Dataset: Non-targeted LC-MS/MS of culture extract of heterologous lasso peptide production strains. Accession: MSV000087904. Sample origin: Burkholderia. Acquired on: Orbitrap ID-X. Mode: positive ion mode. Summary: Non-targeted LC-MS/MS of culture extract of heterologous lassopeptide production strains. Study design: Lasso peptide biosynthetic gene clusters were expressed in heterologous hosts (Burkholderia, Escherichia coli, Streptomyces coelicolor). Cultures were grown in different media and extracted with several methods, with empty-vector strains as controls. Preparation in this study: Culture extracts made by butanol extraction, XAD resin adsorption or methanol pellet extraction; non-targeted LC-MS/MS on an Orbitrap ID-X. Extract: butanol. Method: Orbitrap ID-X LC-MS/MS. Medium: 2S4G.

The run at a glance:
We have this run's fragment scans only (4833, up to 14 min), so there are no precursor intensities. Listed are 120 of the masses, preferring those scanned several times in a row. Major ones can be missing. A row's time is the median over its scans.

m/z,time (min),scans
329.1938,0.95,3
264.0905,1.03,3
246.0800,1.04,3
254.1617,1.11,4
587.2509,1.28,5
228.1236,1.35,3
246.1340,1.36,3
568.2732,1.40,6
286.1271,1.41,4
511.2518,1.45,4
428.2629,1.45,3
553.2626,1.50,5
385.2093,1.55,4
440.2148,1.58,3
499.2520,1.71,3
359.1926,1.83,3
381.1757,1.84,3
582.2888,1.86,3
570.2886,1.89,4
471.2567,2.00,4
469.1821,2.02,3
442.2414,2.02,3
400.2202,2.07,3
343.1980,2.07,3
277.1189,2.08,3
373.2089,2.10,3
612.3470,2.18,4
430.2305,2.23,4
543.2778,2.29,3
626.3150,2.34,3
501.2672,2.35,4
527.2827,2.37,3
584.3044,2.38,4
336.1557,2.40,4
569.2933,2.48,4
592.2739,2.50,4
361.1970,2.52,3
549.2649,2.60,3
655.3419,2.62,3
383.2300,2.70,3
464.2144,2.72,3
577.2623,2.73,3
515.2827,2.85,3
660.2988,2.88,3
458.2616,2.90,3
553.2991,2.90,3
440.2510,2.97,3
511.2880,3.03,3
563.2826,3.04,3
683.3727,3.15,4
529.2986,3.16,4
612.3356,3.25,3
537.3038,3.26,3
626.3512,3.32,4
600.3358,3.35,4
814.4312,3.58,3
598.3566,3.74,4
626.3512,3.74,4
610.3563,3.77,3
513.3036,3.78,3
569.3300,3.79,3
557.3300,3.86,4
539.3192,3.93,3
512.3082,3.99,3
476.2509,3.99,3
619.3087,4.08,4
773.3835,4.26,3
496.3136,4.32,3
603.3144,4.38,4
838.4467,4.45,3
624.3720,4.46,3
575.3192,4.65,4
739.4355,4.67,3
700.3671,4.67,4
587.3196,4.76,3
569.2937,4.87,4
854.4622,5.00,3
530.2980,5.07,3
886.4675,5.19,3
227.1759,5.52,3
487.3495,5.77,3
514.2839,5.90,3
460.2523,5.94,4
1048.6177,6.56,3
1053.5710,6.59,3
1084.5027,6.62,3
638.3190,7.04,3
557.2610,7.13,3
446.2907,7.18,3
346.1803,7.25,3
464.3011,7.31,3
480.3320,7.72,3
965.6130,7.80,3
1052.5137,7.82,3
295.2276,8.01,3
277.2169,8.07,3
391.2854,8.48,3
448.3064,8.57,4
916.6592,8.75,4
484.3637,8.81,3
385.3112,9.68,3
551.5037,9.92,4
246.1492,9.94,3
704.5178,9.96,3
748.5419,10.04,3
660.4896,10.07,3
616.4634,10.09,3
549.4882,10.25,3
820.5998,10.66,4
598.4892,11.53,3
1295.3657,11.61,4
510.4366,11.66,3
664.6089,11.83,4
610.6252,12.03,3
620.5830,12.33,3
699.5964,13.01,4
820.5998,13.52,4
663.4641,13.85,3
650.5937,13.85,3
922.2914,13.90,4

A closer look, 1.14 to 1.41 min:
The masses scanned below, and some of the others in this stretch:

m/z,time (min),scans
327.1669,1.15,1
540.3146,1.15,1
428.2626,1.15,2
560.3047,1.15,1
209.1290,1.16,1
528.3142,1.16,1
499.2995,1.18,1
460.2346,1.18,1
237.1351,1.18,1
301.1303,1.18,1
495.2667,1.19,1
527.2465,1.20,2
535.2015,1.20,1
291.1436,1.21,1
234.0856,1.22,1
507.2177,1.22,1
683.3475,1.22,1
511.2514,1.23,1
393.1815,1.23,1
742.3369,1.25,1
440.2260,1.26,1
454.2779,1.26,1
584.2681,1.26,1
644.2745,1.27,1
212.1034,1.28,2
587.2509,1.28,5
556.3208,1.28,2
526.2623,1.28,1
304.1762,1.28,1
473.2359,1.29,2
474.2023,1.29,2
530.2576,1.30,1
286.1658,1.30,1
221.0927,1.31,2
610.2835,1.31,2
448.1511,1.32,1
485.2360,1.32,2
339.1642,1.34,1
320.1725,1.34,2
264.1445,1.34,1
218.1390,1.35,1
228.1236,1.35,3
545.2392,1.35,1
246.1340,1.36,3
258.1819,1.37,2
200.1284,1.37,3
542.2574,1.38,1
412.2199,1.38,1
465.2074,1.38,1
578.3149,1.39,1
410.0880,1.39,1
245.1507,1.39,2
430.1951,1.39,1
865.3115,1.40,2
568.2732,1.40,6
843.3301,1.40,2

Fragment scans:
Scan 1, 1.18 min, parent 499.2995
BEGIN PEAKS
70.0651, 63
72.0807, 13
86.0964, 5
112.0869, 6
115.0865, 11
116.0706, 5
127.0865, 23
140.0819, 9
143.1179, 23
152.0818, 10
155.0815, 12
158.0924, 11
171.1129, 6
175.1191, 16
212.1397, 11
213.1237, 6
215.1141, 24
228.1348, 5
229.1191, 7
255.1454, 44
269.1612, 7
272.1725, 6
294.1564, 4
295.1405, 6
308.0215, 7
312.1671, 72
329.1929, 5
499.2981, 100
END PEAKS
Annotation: Ion C21H39N8O6+, likely [M+H]+ of C21H38N8O6; structure open.
Fragment ions: m/z 70.0651 C4H8N+; m/z 72.0807 C4H10N+; m/z 86.0964 C5H12N+; m/z 112.0869 C5H10N3+; m/z 115.0865 C5H11N2O+; m/z 116.0706 C5H10NO2+; m/z 127.0865 C6H11N2O+; m/z 140.0819 C6H10N3O+; m/z 143.1179 C7H15N2O+; m/z 152.0818 C7H10N3O+; m/z 155.0815 C7H11N2O2+; m/z 158.0924 C6H12N3O2+; m/z 171.1129 C8H15N2O2+; m/z 175.1191 C6H15N4O2+; m/z 212.1397 C10H18N3O2+; m/z 213.1237 C10H17N2O3+; m/z 215.1141 C8H15N4O3+; m/z 228.1348 C10H18N3O3+; m/z 255.1454 C11H19N4O3+; m/z 269.1612 C12H21N4O3+; m/z 272.1725 C11H22N5O3+; m/z 294.1564 C13H20N5O3+; m/z 295.1405 C13H19N4O4+; m/z 312.1671 C13H22N5O4+; m/z 329.1929 C13H25N6O4+; m/z 499.2981 precursor

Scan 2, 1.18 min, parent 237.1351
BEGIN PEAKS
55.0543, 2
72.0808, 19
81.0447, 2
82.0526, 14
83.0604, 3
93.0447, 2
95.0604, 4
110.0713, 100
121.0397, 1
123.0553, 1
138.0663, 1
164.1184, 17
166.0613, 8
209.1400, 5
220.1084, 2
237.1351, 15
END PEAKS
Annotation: The ion is C11H17N4O2+.
Fragment ions: m/z 72.0808 C4H10N+; m/z 95.0604 C5H7N2+; m/z 110.0713 C5H8N3+; m/z 164.1184 C9H14N3+; m/z 166.0613 C7H8N3O2+; m/z 209.1400 C10H17N4O+; m/z 237.1351 precursor

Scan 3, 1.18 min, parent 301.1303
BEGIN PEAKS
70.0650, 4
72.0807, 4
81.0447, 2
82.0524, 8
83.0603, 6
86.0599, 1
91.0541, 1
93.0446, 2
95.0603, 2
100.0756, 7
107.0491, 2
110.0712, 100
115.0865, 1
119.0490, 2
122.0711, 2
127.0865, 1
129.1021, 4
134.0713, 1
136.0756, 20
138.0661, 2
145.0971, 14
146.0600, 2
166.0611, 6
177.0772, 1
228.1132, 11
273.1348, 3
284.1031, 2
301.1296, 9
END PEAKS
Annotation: Ion C15H17N4O3+, likely [M+H]+ of C15H16N4O3; structure open.
Fragment ions: m/z 72.0807 C4H10N+; m/z 83.0603 C4H7N2+; m/z 100.0756 C5H10NO+; m/z 110.0712 C5H8N3+; m/z 136.0756 C8H10NO+; m/z 166.0611 C7H8N3O2+; m/z 228.1132 C13H14N3O+; m/z 301.1296 precursor
Candidates, with the chance of each: O=C1NC(Cc2cnc[nH]2)C(=O)NC1Cc1ccc(O)cc1 as [M+H]+ (in silico) (0.19); YH dipeptide, NC(Cc1ccc(O)cc1)C(=O)NC(Cc1cnc[nH]1)C(=O)O as [M+H-H2O]+ (0.05); something else (0.76)

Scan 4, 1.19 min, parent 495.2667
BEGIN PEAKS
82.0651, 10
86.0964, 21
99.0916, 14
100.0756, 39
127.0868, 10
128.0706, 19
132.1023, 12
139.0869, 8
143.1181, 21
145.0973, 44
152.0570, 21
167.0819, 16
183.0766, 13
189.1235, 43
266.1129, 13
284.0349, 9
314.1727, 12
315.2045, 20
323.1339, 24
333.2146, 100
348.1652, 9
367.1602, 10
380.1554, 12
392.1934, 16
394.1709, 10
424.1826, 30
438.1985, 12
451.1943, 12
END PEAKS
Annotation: Ion C20H39N4O10+, likely [M+H]+ of C20H38N4O10; structure open.
Fragment ions: m/z 82.0651 C5H8N+; m/z 86.0964 C5H12N+; m/z 99.0916 C5H11N2+; m/z 100.0756 C5H10NO+; m/z 127.0868 C6H11N2O+; m/z 128.0706 C6H10NO2+; m/z 132.1023 C6H14NO2+; m/z 139.0869 C7H11N2O+; m/z 143.1181 C7H15N2O+; m/z 145.0973 C6H13N2O2+; m/z 167.0819 C8H11N2O2+; m/z 183.0766 C8H11N2O3+; m/z 189.1235 C8H17N2O3+; m/z 266.1129 C12H16N3O4+; m/z 323.1339 C13H23O9+; m/z 348.1652 C15H26NO8+; m/z 367.1602 C15H27O10+; m/z 380.1554 C15H26NO10+; m/z 392.1934 C17H30NO9+; m/z 394.1709 C16H28NO10+

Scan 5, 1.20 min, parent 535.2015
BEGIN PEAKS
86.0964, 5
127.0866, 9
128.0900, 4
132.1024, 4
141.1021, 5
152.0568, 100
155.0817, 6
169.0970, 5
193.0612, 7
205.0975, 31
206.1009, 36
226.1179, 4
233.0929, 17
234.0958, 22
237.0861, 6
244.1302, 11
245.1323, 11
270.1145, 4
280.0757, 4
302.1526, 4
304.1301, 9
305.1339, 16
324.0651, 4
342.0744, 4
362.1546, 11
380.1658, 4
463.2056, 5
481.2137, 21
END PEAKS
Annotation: Ion C19H31N6O12+, likely [M+H]+ of C19H30N6O12; structure open. This scan alone may not settle the call.
Fragment ions: m/z 86.0964 C5H12N+; m/z 127.0866 C6H11N2O+; m/z 141.1021 C7H13N2O+; m/z 152.0568 C5H6N5O+; m/z 155.0817 C7H11N2O2+; m/z 169.0970 C8H13N2O2+; m/z 193.0612 C9H9N2O3+; m/z 205.0975 C11H13N2O2+; m/z 226.1179 C10H16N3O3+; m/z 233.0929 C12H13N2O3+; m/z 304.1301 C15H18N3O4+; m/z 305.1339 C12H21N2O7+; m/z 380.1658 C14H26N3O9+; m/z 463.2056 C18H31N4O10+
Candidates for C19H30N6O12 [M+H]+, with the chance of each: O=CNC(CCCN(O)C=O)C(=O)NC(C(=O)NC(CO)C(=O)NC1CCCN(O)C1=O)C(O)C(=O)O (in silico) (0.12); something else (0.88)

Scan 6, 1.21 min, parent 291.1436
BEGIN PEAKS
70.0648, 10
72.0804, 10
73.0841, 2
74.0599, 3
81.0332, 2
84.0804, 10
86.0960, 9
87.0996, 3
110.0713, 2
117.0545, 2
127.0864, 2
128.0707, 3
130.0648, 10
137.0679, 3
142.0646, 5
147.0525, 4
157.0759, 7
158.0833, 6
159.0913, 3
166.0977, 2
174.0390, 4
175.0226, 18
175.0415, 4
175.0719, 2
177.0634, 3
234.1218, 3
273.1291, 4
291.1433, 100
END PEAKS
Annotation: Ion formula probably C12H20N4NaO3+.
Fragment ions: m/z 70.0648 C4H8N+; m/z 72.0804 C4H10N+; m/z 74.0599 C3H8NO+; m/z 81.0332 C5H5O+; m/z 84.0804 C5H10N+; m/z 86.0960 C5H12N+; m/z 110.0713 C5H8N3+; m/z 117.0545 C5H9O3+; m/z 127.0864 C6H11N2O+; m/z 128.0707 C6H10NO2+; m/z 130.0648 C9H8N+; m/z 142.0646 C10H8N+; m/z 147.0525 C6H8N2NaO+; m/z 157.0759 C10H9N2+; m/z 158.0833 C10H10N2+•; m/z 159.0913 C10H11N2+; m/z 166.0977 C8H12N3O+; m/z 175.0226 C5H4N4NaO2+; m/z 177.0634 C7H10N2NaO2+; m/z 234.1218 C10H17N3NaO2+; m/z 291.1433 precursor

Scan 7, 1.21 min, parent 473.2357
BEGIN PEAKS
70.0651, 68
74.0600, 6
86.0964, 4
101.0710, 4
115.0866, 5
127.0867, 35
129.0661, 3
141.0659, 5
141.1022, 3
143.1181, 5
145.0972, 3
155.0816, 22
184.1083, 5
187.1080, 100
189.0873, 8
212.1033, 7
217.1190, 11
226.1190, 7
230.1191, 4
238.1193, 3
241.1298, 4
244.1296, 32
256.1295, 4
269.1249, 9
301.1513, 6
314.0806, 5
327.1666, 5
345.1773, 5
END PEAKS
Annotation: Ion C19H33N6O8+, likely [M+H]+ of C19H32N6O8; structure open.
Fragment ions: m/z 70.0651 C4H8N+; m/z 74.0600 C3H8NO+; m/z 86.0964 C5H12N+; m/z 101.0710 C4H9N2O+; m/z 115.0866 C5H11N2O+; m/z 127.0867 C6H11N2O+; m/z 141.0659 C6H9N2O2+; m/z 143.1181 C7H15N2O+; m/z 155.0816 C7H11N2O2+; m/z 184.1083 C8H14N3O2+; m/z 187.1080 C8H15N2O3+; m/z 189.0873 C7H13N2O4+; m/z 212.1033 C9H14N3O3+; m/z 226.1190 C10H16N3O3+; m/z 244.1296 C10H18N3O4+; m/z 256.1295 C11H18N3O4+; m/z 269.1249 C11H17N4O4+; m/z 301.1513 C12H21N4O5+; m/z 327.1666 C14H23N4O5+; m/z 345.1773 C14H25N4O6+

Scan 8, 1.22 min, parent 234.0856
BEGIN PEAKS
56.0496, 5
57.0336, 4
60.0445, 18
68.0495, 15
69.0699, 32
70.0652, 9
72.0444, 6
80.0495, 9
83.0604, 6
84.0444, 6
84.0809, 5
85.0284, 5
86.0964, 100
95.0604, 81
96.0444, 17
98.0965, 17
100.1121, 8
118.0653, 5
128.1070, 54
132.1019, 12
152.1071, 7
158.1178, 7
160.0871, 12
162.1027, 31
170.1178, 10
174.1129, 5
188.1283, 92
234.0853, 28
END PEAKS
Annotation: The ion is C9H13N3NaO3+. Class: Carboxylic acids and derivatives. Another ion of the same compound would help confirm this.
Fragment ions: m/z 56.0496 C3H6N+; m/z 57.0336 C3H5O+; m/z 60.0445 C2H6NO+; m/z 68.0495 C4H6N+; m/z 69.0699 C5H9+; m/z 70.0652 C4H8N+; m/z 72.0444 C3H6NO+; m/z 80.0495 C5H6N+; m/z 83.0604 C4H7N2+; m/z 84.0444 C4H6NO+; m/z 84.0809 C5H10N+; m/z 85.0284 C4H5O2+; m/z 86.0964 C5H12N+; m/z 95.0604 C5H7N2+; m/z 96.0444 C5H6NO+; m/z 98.0965 C6H12N+; m/z 118.0653 C8H8N+; m/z 160.0871 C9H10N3+; m/z 234.0853 precursor

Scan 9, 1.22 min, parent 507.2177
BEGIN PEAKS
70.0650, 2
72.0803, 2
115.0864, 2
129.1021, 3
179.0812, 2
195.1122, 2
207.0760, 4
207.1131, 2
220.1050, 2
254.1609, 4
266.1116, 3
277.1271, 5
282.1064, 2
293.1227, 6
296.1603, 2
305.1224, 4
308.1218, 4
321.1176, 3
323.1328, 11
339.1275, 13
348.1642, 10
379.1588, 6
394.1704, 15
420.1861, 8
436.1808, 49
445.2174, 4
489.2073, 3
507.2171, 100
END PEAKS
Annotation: Ion C20H32N6NaO8+, likely [M+Na]+ of C20H32N6O8; structure open. Another ion of the same compound would help confirm this.
Fragment ions: m/z 72.0803 C4H10N+; m/z 129.1021 C6H13N2O+; m/z 207.0760 C10H11N2O3+; m/z 266.1116 C10H17N3NaO4+; m/z 277.1271 C11H18N4NaO3+; m/z 282.1064 C10H17N3NaO5+; m/z 308.1218 C12H19N3NaO5+; m/z 321.1176 C12H18N4NaO5+; m/z 323.1328 C12H20N4NaO5+; m/z 339.1275 C12H20N4NaO6+; m/z 394.1704 C15H25N5NaO6+; m/z 420.1861 C17H27N5NaO6+; m/z 436.1808 C17H27N5NaO7+; m/z 445.2174 C19H30N6NaO5+; m/z 489.2073 C20H30N6NaO7+; m/z 507.2171 precursor

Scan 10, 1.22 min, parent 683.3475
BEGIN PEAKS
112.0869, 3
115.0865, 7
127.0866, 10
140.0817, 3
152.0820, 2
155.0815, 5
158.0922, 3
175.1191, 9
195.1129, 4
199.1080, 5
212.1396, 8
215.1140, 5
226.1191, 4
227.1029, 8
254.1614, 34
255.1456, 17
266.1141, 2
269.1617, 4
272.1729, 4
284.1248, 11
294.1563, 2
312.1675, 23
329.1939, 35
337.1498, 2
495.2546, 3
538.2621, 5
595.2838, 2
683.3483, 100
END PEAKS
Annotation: Best formula C37H43FN8O4 as [M+H]+; not identified further.
Fragment ions: m/z 112.0869 C5H10N3+; m/z 115.0865 C5H11N2O+; m/z 127.0866 C6H11N2O+; m/z 140.0817 C6H10N3O+; m/z 152.0820 C7H10N3O+; m/z 155.0815 C7H11N2O2+; m/z 158.0922 C6H12N3O2+; m/z 175.1191 C6H15N4O2+; m/z 195.1129 C10H15N2O2+; m/z 199.1080 C9H15N2O3+; m/z 215.1140 C8H15N4O3+; m/z 227.1029 C10H15N2O4+; m/z 284.1248 C13H14N7O+; m/z 312.1675 C13H22N5O4+; m/z 329.1939 C13H25N6O4+; m/z 595.2838 C34H36FN6O3+; m/z 683.3483 precursor

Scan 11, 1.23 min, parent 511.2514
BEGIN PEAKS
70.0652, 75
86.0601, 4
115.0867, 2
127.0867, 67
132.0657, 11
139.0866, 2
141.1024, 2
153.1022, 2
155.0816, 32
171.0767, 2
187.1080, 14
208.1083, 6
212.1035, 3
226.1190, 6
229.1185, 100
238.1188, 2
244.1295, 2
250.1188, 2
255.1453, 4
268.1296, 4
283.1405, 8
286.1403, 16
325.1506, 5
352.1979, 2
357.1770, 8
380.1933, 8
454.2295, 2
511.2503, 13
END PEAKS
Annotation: Ion C22H35N6O8+, likely [M+H]+ of C22H34N6O8; structure open. Class: Polypeptides.
Fragment ions: m/z 70.0652 C4H8N+; m/z 86.0601 C4H8NO+; m/z 127.0867 C6H11N2O+; m/z 132.0657 C5H10NO3+; m/z 155.0816 C7H11N2O2+; m/z 187.1080 C8H15N2O3+; m/z 208.1083 C10H14N3O2+; m/z 226.1190 C10H16N3O3+; m/z 229.1185 C10H17N2O4+; m/z 283.1405 C12H19N4O4+; m/z 286.1403 C12H20N3O5+; m/z 325.1506 C14H21N4O5+; m/z 357.1770 C15H25N4O6+; m/z 380.1933 C17H26N5O5+; m/z 511.2503 precursor
Candidates for C22H34N6O8 [M+H]+, with the chance of each: CC(NC(=O)C1CCCN1C(=O)CN)C(=O)NCC(=O)N1CCCC1C(=O)N1CC(O)CC1C(=O)O (in silico) (0.11); something else (0.89)

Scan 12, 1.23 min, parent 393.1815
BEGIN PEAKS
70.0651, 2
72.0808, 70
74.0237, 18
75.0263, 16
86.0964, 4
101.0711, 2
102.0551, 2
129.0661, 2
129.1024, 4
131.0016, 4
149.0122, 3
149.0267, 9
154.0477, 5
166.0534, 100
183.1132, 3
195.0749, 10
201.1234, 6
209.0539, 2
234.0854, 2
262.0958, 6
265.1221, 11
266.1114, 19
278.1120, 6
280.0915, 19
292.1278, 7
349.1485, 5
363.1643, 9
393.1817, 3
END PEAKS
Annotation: Ion formula probably C15H29N4O6S+. This scan alone may not settle the call.
Fragment ions: m/z 72.0808 C4H10N+; m/z 74.0237 C2H4NO2+; m/z 75.0263 C3H7S+; m/z 86.0964 C5H12N+; m/z 129.1024 C6H13N2O+; m/z 149.0267 C5H9O3S+; m/z 166.0534 C5H12NO3S+; m/z 201.1234 C9H17N2O3+; m/z 265.1221 C10H21N2O4S+; m/z 393.1817 precursor

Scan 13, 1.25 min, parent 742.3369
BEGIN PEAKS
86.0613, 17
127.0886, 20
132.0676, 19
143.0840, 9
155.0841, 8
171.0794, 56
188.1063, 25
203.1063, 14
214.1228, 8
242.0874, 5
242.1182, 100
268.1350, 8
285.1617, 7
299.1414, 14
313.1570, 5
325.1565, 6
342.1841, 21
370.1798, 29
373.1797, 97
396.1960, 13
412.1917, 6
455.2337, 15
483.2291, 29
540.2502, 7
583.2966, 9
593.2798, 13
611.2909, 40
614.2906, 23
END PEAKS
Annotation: No formula scored well. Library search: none.

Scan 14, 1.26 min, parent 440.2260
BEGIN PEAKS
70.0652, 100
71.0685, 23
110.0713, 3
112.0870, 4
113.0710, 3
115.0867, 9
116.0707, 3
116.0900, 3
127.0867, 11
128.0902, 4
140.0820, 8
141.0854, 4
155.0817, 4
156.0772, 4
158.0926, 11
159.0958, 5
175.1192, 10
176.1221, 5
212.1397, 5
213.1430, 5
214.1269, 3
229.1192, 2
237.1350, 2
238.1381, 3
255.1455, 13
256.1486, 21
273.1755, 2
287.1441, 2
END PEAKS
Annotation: Ion C18H30N7O6+, likely [M+H]+ of C18H29N7O6; structure open.
Fragment ions: m/z 70.0652 C4H8N+; m/z 112.0870 C5H10N3+; m/z 115.0867 C5H11N2O+; m/z 127.0867 C6H11N2O+; m/z 140.0820 C6H10N3O+; m/z 158.0926 C6H12N3O2+; m/z 175.1192 C6H15N4O2+; m/z 212.1397 C10H18N3O2+; m/z 255.1455 C11H19N4O3+
Candidates for C18H29N7O6 [M+H]+, with the chance of each: N=C(N)NCCCC(NC(=O)C1CCCN1C(=O)CNC(=O)C1CCC(=O)N1)C(=O)O (in silico) (0.16); something else (0.84)

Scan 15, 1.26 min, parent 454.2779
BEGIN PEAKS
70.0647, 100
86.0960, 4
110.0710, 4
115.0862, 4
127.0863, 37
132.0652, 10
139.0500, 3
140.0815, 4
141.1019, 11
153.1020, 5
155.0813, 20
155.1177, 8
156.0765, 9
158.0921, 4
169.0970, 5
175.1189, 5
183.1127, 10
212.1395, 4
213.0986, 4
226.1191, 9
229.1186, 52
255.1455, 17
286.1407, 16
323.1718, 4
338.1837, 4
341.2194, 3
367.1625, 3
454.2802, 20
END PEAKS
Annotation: Ion C20H36N7O5+, likely [M+H]+ of C20H35N7O5; structure open.
Fragment ions: m/z 70.0647 C4H8N+; m/z 127.0863 C6H11N2O+; m/z 132.0652 C5H10NO3+; m/z 140.0815 C6H10N3O+; m/z 141.1019 C7H13N2O+; m/z 153.1020 C8H13N2O+; m/z 155.0813 C7H11N2O2+; m/z 155.1177 C8H15N2O+; m/z 156.0765 C6H10N3O2+; m/z 169.0970 C8H13N2O2+; m/z 175.1189 C6H15N4O2+; m/z 183.1127 C9H15N2O2+; m/z 226.1191 C10H16N3O3+; m/z 229.1186 C10H17N2O4+; m/z 255.1455 C11H19N4O3+; m/z 286.1407 C12H20N3O5+; m/z 323.1718 C15H23N4O4+; m/z 454.2802 precursor

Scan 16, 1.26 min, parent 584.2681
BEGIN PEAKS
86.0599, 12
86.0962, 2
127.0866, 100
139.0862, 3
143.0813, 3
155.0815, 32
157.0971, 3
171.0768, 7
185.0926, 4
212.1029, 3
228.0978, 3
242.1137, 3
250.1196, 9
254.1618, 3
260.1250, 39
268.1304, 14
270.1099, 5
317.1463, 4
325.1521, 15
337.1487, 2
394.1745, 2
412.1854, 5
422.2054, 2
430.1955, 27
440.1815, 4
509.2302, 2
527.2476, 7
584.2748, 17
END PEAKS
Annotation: Ion C24H38N7O10+, likely [M+H]+ of C24H37N7O10; structure open.
Fragment ions: m/z 86.0599 C4H8NO+; m/z 127.0866 C6H11N2O+; m/z 155.0815 C7H11N2O2+; m/z 171.0768 C7H11N2O3+; m/z 185.0926 C8H13N2O3+; m/z 250.1196 C12H16N3O3+; m/z 270.1099 C12H12N7O+; m/z 317.1463 C12H21N4O6+; m/z 412.1854 C22H26N3O5+; m/z 584.2748 precursor

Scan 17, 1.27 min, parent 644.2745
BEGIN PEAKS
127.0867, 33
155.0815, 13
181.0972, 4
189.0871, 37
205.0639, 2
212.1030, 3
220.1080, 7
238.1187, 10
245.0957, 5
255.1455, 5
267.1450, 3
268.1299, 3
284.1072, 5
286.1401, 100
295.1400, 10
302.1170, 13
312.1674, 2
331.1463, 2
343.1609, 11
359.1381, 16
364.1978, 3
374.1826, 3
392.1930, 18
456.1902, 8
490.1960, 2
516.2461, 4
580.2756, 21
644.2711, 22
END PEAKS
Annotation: Small ions: 155.0815 C7H11N2O2+, 127.0867 C6H11N2O+. No formula scored well. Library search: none.

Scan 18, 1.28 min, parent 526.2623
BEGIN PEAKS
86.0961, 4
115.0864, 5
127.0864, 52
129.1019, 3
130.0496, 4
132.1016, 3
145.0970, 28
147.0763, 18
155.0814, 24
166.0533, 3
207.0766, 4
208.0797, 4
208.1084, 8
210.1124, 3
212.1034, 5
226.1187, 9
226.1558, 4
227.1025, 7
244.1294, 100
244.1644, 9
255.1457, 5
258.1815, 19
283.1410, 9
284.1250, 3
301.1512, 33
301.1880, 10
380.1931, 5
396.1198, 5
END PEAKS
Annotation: Ion C22H36N7O8+, likely [M+H]+ of C22H35N7O8; structure open. Class: Polypeptides.
Fragment ions: m/z 115.0864 C5H11N2O+; m/z 127.0864 C6H11N2O+; m/z 130.0496 C5H8NO3+; m/z 145.0970 C6H13N2O2+; m/z 147.0763 C5H11N2O3+; m/z 155.0814 C7H11N2O2+; m/z 208.1084 C10H14N3O2+; m/z 212.1034 C9H14N3O3+; m/z 226.1187 C10H16N3O3+; m/z 227.1025 C10H15N2O4+; m/z 244.1294 C10H18N3O4+; m/z 255.1457 C11H19N4O3+; m/z 258.1815 C12H24N3O3+; m/z 283.1410 C12H19N4O4+; m/z 301.1512 C12H21N4O5+; m/z 301.1880 C13H25N4O4+; m/z 380.1931 C17H26N5O5+

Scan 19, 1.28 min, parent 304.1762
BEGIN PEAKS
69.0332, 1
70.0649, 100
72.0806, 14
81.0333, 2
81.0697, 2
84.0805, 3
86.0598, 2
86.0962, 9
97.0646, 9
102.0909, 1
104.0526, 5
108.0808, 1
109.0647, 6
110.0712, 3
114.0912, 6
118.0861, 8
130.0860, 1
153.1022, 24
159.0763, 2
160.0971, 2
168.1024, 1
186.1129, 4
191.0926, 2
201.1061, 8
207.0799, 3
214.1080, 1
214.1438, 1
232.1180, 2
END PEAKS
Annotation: Small ions: 153.1022 C8H13N2O+, 118.0861 C5H12NO2+, 114.0912 C6H12NO+, 109.0647 C7H9O+, 97.0646 C6H9O+, 86.0962 C5H12N+, 72.0806 C4H10N+, 70.0649 C4H8N+. Formula candidates: C14H26NO6+, score 0.45. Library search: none.

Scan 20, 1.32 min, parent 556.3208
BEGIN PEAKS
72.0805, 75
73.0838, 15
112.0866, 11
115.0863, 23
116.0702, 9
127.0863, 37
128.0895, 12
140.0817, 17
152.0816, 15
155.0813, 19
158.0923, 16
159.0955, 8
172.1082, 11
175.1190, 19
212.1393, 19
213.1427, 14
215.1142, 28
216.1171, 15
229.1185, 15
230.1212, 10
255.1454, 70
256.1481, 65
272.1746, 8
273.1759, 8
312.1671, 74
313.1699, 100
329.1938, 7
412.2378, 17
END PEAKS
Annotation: Ion C23H42N9O7+, likely [M+H]+ of C23H41N9O7; structure open.
Fragment ions: m/z 72.0805 C4H10N+; m/z 112.0866 C5H10N3+; m/z 115.0863 C5H11N2O+; m/z 116.0702 C5H10NO2+; m/z 127.0863 C6H11N2O+; m/z 140.0817 C6H10N3O+; m/z 152.0816 C7H10N3O+; m/z 155.0813 C7H11N2O2+; m/z 158.0923 C6H12N3O2+; m/z 172.1082 C7H14N3O2+; m/z 175.1190 C6H15N4O2+; m/z 212.1393 C10H18N3O2+; m/z 215.1142 C8H15N4O3+; m/z 229.1185 C10H17N2O4+; m/z 255.1454 C11H19N4O3+; m/z 312.1671 C13H22N5O4+; m/z 329.1938 C13H25N6O4+

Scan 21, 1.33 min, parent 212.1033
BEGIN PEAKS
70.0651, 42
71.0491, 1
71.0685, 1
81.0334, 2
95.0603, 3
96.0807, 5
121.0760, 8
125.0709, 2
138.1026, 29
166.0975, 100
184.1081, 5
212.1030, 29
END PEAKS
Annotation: Ion C9H14N3O3+, likely [M+H]+ of C9H13N3O3; structure open.
Fragment ions: m/z 70.0651 C4H8N+; m/z 96.0807 C6H10N+; m/z 121.0760 C7H9N2+; m/z 138.1026 C7H12N3+; m/z 166.0975 C8H12N3O+; m/z 184.1081 C8H14N3O2+; m/z 212.1030 precursor

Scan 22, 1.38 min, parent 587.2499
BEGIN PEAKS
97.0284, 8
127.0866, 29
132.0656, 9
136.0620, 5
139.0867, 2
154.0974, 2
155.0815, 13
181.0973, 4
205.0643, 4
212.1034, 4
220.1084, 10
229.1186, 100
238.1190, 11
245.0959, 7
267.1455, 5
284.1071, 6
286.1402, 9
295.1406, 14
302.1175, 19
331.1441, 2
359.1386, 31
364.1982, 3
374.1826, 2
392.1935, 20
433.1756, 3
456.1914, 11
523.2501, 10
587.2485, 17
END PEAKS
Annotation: Small ions: 155.0815 C7H11N2O2+, 136.0620 C5H6N5+, 132.0656 C5H10NO3+, 127.0866 C6H11N2O+, 97.0284 C5H5O2+. No formula scored well. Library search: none.

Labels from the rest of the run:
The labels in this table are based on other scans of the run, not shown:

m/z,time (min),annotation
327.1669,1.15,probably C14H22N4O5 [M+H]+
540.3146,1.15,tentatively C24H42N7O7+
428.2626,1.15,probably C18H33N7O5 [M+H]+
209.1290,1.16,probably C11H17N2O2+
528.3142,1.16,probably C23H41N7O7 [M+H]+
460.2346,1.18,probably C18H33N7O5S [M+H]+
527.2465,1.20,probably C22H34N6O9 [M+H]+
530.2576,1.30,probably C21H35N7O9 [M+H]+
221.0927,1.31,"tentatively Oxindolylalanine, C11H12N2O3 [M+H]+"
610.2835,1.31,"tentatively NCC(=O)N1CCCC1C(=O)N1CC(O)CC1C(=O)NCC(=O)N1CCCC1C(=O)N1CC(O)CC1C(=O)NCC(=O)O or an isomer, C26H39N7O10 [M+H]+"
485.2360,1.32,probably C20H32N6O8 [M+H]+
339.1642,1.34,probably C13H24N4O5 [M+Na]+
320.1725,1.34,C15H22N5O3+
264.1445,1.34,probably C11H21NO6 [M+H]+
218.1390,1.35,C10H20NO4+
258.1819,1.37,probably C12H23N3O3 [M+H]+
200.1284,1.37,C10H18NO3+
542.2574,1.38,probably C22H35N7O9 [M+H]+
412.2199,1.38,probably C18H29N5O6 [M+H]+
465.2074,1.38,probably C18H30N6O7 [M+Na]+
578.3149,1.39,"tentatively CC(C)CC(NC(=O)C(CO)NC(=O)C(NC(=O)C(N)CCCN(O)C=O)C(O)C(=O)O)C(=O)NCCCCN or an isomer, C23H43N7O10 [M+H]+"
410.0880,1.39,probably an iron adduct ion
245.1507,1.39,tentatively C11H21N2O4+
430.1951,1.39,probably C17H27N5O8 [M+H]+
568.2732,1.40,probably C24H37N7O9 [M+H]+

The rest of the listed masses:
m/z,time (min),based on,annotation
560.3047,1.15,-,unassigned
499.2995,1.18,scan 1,probably C21H38N8O6 [M+H]+
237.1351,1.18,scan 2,C11H17N4O2+
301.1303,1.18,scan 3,probably C15H16N4O3 [M+H]+
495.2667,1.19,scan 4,probably C20H38N4O10 [M+H]+
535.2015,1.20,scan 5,probably C19H30N6O12 [M+H]+
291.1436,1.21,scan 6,tentatively C12H20N4NaO3+
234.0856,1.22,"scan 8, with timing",probably [M+Na]+ of the molecule that gives 212.1034 (C9H13N3O3)
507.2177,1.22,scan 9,probably C20H32N6O8 [M+Na]+
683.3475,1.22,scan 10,probably C37H43FN8O4 [M+H]+
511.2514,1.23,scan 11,probably C22H34N6O8 [M+H]+
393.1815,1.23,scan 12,tentatively C15H29N4O6S+
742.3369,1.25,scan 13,unassigned
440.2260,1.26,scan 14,probably C18H29N7O6 [M+H]+
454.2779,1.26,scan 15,probably C20H35N7O5 [M+H]+
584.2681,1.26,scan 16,probably C24H37N7O10 [M+H]+
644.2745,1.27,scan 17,unassigned
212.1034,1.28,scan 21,probably C9H13N3O3 [M+H]+
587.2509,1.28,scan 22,unassigned
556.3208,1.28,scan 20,probably C23H41N9O7 [M+H]+
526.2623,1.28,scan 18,probably C22H35N7O8 [M+H]+
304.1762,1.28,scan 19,unassigned
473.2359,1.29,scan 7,probably C19H32N6O8 [M+H]+
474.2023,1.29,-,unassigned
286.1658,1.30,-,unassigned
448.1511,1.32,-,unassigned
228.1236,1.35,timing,probably [M+H-2H2O]+ of the molecule that gives 264.1445 (C11H21NO6)
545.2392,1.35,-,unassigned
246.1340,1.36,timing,probably [M+H-H2O]+ of the molecule that gives 264.1445 (C11H21NO6)
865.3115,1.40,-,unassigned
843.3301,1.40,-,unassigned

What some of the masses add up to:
- At 1.28 min, 2 masses probably come from one molecule, C9H13N3O3: 212.1034 [M+H]+ and 234.0856 [M+Na]+.
- At 1.34 min, 3 masses probably come from one molecule, C11H21NO6: 264.1445 [M+H]+, 246.1340 [M+H-H2O]+ and 228.1236 [M+H-2H2O]+.